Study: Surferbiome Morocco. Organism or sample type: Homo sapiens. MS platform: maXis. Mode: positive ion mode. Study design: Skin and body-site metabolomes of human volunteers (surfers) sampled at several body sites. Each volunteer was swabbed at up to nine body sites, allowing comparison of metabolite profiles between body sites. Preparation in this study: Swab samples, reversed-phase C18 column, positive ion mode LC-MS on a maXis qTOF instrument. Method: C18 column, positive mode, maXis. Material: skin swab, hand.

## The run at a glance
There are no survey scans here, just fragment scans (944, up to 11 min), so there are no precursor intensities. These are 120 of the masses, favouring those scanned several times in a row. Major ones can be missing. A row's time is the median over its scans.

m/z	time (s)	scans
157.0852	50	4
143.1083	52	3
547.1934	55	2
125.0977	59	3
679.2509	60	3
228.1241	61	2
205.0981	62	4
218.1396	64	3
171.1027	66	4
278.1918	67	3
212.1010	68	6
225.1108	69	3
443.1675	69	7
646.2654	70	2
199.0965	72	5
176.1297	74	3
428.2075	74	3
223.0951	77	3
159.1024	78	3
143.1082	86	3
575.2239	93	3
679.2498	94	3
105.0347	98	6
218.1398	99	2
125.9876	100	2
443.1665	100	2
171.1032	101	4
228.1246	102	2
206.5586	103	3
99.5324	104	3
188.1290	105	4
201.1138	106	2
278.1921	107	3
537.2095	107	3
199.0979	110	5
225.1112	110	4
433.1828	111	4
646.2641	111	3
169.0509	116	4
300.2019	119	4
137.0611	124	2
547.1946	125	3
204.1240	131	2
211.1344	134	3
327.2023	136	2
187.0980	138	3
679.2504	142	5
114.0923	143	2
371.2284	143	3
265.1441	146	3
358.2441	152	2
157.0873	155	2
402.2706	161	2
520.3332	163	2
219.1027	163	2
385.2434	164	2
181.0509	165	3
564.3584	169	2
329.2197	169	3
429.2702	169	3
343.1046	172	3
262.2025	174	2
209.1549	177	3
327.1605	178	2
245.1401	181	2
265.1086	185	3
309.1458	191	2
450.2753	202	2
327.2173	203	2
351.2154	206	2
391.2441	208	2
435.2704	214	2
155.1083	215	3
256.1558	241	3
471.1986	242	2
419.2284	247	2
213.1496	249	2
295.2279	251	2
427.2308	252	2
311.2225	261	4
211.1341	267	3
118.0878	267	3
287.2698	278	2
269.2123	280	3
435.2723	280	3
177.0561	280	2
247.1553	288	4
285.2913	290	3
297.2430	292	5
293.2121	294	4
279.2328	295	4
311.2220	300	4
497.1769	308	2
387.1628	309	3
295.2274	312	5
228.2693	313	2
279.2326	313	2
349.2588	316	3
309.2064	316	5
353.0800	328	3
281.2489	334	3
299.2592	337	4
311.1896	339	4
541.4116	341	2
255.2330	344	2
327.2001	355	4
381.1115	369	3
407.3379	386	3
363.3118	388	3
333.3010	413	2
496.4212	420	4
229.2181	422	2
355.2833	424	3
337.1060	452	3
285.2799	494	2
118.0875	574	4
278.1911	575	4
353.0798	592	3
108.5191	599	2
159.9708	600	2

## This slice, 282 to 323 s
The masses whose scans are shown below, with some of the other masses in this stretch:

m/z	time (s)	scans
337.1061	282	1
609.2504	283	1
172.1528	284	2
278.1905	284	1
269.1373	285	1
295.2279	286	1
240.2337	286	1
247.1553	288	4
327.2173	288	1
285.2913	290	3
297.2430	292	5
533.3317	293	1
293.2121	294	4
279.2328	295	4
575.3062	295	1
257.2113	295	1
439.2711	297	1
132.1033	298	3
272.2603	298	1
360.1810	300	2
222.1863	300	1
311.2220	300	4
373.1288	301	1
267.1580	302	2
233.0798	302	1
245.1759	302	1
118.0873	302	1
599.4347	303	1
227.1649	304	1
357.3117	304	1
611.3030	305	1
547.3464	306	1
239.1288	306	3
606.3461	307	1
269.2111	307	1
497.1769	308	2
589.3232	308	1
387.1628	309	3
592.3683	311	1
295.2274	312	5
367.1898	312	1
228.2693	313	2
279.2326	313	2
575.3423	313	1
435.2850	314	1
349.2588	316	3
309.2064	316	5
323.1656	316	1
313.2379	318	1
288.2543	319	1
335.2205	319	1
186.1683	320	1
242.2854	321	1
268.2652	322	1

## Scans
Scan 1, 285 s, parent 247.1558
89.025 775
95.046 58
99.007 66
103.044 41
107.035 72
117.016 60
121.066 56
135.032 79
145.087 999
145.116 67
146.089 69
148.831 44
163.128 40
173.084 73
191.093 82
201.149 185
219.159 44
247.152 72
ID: Likely formula C12H22O5 ([M+H]+, ion C12H23O5+).
Possible structures for C12H22O5 [M+H]+ (probability): dibutyl (s)-malate, CCCCOC(=O)CC(O)C(=O)OCCCC, p=0.19; butyl 2-(2-butoxy-2-oxoethoxy)acetate, CCCCOC(=O)COCC(=O)OCCCC, p=0.06; none of these, p=0.75
Annotated peaks: 89.025 C3H5O3+; 99.007 C4H3O3+; 107.035 C3H7O4+; 121.066 C8H9O+; 145.087 C7H13O3+; 173.084 C8H13O4+ loss of C4H10O; 191.093 C8H15O5+ loss of C4H8; 201.149 C11H21O3+ loss of CH2O2; 219.159 C11H23O4+ loss of CO

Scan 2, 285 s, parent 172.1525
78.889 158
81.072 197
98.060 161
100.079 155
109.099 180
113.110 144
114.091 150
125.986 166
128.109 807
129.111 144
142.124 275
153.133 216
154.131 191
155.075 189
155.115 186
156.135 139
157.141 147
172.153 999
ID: Unknown.

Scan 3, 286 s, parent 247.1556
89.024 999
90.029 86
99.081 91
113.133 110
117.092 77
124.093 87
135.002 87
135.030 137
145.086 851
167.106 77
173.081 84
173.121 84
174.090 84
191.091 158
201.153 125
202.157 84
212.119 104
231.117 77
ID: Likely formula C12H22O5 ([M+H]+, ion C12H23O5+).
Possible structures for C12H22O5 [M+H]+ (probability): dibutyl (s)-malate, CCCCOC(=O)CC(O)C(=O)OCCCC, p=0.19; butyl 2-(2-butoxy-2-oxoethoxy)acetate, CCCCOC(=O)COCC(=O)OCCCC, p=0.06; none of these, p=0.75
Annotated peaks: 89.024 C3H5O3+; 99.081 C6H11O+; 113.133 C8H17+; 117.092 C6H13O2+; 135.030 C4H7O5+; 145.086 C7H13O3+; 173.081 C8H13O4+ loss of C4H10O

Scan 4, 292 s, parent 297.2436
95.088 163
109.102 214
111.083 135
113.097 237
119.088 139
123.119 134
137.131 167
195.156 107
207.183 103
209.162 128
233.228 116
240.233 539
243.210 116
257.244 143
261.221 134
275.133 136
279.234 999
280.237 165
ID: Composition C18H33O3+; not identified further.
Annotated peaks: 95.088 C7H11+; 109.102 C8H13+; 111.083 C7H11O+; 113.097 C7H13O+; 119.088 C9H11+; 123.119 C9H15+; 233.228 C17H29+ loss of CH2O2 + H2O; 243.210 C18H27+ loss of 3 H2O; 261.221 C18H29O+ loss of 2 H2O; 279.234 C18H31O2+ loss of H2O

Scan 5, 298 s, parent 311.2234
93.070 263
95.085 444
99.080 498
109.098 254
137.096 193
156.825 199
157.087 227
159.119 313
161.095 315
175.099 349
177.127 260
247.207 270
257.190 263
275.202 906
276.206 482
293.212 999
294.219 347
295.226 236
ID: Composition C18H31O4+; not identified further.
Annotated peaks: 93.070 C7H9+; 95.085 C7H11+; 99.080 C6H11O+; 137.096 C9H13O+; 157.087 C8H13O3+; 159.119 C12H15+; 175.099 C8H15O4+; 177.127 C12H17O+; 247.207 C17H27O+ loss of CH2O2 + H2O; 257.190 C18H25O+ loss of 3 H2O; 275.202 C18H27O2+ loss of 2 H2O; 293.212 C18H29O3+ loss of H2O

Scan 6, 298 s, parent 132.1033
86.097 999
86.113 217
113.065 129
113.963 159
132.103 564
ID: Likely formula C6H13NO2 ([M+H]+, ion C6H14NO2+).
Possible structures for C6H13NO2 [M+H]+ (probability): Leucine, CC(C)CC(N)C(=O)O, p=0.26; Isoleucine, CCC(C)C(N)C(=O)O, p=0.24; Norleucine, CCCCC(N)C(=O)O, p=0.03; none of these, p=0.47
Annotated peaks: 86.097 C5H12N+ loss of CH2O2; 132.103 C6H14NO2+ (precursor)

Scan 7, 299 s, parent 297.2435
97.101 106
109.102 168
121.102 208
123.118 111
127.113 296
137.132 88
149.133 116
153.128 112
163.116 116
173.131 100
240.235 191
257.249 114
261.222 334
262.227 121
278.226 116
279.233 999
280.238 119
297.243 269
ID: Composition C18H33O3+; not identified further.
Annotated peaks: 97.101 C7H13+; 109.102 C8H13+; 121.102 C9H13+; 123.118 C9H15+; 127.113 C8H15O+; 137.132 C10H17+; 149.133 C11H17+; 153.128 C10H17O+; 261.222 C18H29O+ loss of 2 H2O; 279.233 C18H31O2+ loss of H2O; 297.243 C18H33O3+ (precursor)

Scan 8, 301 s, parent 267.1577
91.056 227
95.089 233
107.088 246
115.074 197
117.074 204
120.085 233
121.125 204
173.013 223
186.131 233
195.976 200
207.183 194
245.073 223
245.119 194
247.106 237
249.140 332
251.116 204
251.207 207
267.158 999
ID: Tentative composition C13H24NaO4+. This ion alone may not settle the call. Much of the strong signal is not assigned to this ion.

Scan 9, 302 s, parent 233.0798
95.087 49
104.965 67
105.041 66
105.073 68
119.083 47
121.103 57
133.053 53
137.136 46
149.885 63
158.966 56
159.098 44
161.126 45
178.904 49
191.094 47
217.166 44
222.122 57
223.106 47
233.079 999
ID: Low-mass fragments fit 121.103 C9H13+, 95.087 C7H11+.

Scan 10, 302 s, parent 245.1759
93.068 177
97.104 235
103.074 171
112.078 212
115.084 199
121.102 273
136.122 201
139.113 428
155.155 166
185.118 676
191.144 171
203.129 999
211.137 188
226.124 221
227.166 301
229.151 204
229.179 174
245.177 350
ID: Likely formula C13H24O4 ([M+H]+, ion C13H25O4+).

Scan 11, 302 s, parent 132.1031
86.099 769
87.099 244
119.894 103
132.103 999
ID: Likely formula C6H13NO2 ([M+H]+, ion C6H14NO2+).
Possible structures for C6H13NO2 [M+H]+ (probability): Isoleucine, CCC(C)C(N)C(=O)O, p=0.26; Leucine, CC(C)CC(N)C(=O)O, p=0.04; none of these, p=0.70
Annotated peaks: 86.099 C5H12N+ loss of CH2O2; 132.103 C6H14NO2+ (precursor)

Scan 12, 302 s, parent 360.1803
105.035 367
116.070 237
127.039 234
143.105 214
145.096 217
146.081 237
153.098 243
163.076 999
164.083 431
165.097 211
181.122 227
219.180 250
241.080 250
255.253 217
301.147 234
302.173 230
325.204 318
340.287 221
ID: Tentative composition C20H26NO5+. A better scan would help confirm this.

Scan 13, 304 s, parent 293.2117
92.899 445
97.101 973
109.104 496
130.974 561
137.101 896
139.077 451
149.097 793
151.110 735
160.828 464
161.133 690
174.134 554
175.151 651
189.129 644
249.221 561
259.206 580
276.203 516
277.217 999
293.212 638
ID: Tentative composition C18H29O3+. A better scan would help confirm this.

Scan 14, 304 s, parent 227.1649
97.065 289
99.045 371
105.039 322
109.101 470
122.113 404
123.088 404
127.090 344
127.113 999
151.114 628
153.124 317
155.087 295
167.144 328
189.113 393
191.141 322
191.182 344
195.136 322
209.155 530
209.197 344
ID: Tentative composition C13H23O3+. Much of the strong signal is not assigned to this ion.

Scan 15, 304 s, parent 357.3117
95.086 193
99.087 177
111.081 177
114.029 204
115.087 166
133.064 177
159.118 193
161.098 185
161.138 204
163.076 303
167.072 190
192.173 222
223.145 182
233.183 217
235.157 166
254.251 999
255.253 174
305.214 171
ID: Tentative formulas, best first: C20H41N2O3+, score 0.14. Low-mass fragments fit 115.087 C5H11N2O+.

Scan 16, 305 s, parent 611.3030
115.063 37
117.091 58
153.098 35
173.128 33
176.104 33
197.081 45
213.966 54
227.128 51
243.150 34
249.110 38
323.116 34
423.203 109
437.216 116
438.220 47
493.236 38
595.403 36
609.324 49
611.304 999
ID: Tentative composition C29H48NaO12+.
Annotated peaks: 117.091 C6H13O2+; 249.110 C12H18NaO4+; 437.216 C21H34NaO8+; 493.236 C22H37O12+; 611.304 C29H48NaO12+ (precursor)

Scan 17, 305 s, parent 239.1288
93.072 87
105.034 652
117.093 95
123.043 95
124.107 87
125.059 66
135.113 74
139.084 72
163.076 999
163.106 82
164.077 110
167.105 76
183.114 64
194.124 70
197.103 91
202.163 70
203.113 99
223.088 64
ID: Likely formula C13H18O4 ([M+H]+, ion C13H19O4+).
Possible structures for C13H18O4 [M+H]+ (probability): 1-(2-hydroxypropoxy)propan-2-yl benzoate, CC(O)COCC(C)OC(=O)c1ccccc1, p=0.38; 1-(1-hydroxypropan-2-yloxy)propan-2-yl benzoate, CC(CO)OCC(C)OC(=O)c1ccccc1, p=0.10; none of these, p=0.52
Annotated peaks: 93.072 C7H9+; 105.034 C7H5O+; 117.093 C6H13O2+; 125.059 C7H9O2+; 163.076 C10H11O2+ loss of C3H8O2

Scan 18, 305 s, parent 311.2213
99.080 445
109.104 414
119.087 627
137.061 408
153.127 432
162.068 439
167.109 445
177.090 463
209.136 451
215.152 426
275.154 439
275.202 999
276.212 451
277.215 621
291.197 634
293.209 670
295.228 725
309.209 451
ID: Tentative composition C18H31O4+. A better scan would help confirm this.

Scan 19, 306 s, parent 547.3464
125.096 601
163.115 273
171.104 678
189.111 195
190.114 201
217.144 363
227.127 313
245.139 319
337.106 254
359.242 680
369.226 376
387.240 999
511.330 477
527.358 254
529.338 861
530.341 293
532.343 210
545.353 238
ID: Tentative composition C28H51O10+.
Annotated peaks: 125.096 C8H13O+; 171.104 C9H15O3+; 217.144 C11H21O4+; 227.127 C12H19O4+; 245.139 C12H21O5+; 359.242 C19H35O6+; 387.240 C20H35O7+; 511.330 C28H47O8+ loss of 2 H2O; 529.338 C28H49O9+ loss of H2O

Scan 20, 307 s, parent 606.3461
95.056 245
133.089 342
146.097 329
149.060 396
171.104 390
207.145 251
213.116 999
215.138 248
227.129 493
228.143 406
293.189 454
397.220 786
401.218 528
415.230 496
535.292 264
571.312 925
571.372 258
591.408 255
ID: Tentative composition C29H52NO12+. A better scan would help confirm this.
Annotated peaks: 149.060 C9H9O2+; 171.104 C9H15O3+; 213.116 C11H17O4+; 227.129 C12H19O4+; 401.218 C20H33O8+; 535.292 C29H43O9+; 571.312 C29H47O11+ loss of H2O + NH3

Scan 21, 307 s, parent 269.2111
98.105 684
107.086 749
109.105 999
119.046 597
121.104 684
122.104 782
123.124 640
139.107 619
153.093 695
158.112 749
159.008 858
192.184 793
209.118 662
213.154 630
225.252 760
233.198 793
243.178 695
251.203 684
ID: Tentative composition C16H29O3+. A better scan would help confirm this. Much of the strong signal is not assigned to this ion.

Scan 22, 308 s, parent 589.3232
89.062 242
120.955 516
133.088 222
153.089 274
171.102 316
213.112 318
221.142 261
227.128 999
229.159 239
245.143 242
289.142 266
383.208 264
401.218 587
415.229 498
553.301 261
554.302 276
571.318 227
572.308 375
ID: Tentative composition C29H49O12+.
Annotated peaks: 133.088 C6H13O3+; 171.102 C9H15O3+; 213.112 C11H17O4+; 221.142 C10H21O5+; 227.128 C12H19O4+; 229.159 C16H21O+; 245.143 C12H21O5+; 383.208 C20H31O7+; 401.218 C20H33O8+; 553.301 C29H45O10+ loss of 2 H2O; 571.318 C29H47O11+ loss of H2O

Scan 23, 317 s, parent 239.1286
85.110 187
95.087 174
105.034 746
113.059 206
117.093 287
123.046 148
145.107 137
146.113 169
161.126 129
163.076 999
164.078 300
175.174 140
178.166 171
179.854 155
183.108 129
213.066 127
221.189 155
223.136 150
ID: Likely formula C13H18O4 ([M+H]+, ion C13H19O4+).

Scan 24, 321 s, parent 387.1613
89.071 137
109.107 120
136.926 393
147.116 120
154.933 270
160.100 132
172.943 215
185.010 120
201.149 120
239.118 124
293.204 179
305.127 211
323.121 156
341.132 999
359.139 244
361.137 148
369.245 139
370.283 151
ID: Low-mass fragments fit 89.071 C3H9N2O+.

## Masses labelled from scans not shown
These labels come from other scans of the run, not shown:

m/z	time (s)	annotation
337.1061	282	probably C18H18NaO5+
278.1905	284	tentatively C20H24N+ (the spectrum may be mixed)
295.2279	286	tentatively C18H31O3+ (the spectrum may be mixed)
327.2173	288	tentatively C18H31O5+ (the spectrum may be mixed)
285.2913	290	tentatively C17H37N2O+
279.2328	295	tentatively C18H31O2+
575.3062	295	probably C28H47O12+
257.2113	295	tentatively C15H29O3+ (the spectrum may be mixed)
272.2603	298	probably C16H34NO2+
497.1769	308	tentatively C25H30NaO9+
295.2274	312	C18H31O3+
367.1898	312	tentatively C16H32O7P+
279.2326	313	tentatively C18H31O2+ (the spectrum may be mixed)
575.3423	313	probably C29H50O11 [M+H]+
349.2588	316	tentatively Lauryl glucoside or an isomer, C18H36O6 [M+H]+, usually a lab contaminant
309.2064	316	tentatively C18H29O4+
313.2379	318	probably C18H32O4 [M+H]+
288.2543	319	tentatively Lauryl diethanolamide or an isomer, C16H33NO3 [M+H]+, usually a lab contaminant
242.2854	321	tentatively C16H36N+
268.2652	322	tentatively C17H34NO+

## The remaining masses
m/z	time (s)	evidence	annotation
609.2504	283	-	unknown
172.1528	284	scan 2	unknown
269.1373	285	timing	probably [M+Na]+ of the molecule that gives 247.1553 (C12H22O5)
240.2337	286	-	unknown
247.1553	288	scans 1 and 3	probably C12H22O5 [M+H]+
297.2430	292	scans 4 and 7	C18H33O3+
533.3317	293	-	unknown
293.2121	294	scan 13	tentatively C18H29O3+
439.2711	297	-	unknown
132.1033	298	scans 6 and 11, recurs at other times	probably C6H13NO2 [M+H]+ (perhaps background, or a peak's tail)
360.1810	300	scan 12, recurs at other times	tentatively C20H26NO5+ (perhaps background, or a peak's tail)
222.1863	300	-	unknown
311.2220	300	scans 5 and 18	C18H31O4+
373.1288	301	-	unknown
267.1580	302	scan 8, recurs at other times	tentatively C13H24NaO4+ (the spectrum may be mixed) (perhaps background, or a peak's tail)
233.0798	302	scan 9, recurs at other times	unknown (perhaps background, or a peak's tail)
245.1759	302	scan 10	probably C13H24O4 [M+H]+
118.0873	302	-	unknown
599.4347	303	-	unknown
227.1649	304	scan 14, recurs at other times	tentatively C13H23O3+ (the spectrum may be mixed) (perhaps background, or a peak's tail)
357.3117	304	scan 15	unknown
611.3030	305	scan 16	tentatively C29H48NaO12+
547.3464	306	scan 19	tentatively C28H51O10+
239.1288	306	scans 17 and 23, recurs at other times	probably C13H18O4 [M+H]+ (perhaps background, or a peak's tail)
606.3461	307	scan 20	tentatively C29H52NO12+
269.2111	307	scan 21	tentatively C16H29O3+ (the spectrum may be mixed)
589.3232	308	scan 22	tentatively C29H49O12+
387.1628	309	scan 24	unknown
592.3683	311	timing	probably [M+NH4]+ of the molecule that gives 575.3423 (C29H50O11)
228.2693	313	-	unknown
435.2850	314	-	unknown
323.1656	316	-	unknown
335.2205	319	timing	probably [M+Na]+ of the molecule that gives 313.2379 (C18H32O4)
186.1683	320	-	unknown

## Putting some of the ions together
- At 288 s, 2 masses probably come from one molecule, C12H22O5: 247.1553 [M+H]+ and 269.1373 [M+Na]+.
- At 313 s, 2 masses probably come from one molecule, C29H50O11: 575.3423 [M+H]+ and 592.3683 [M+NH4]+.
- At 318 s, 2 masses probably come from one molecule, C18H32O4: 313.2379 [M+H]+ and 335.2205 [M+Na]+.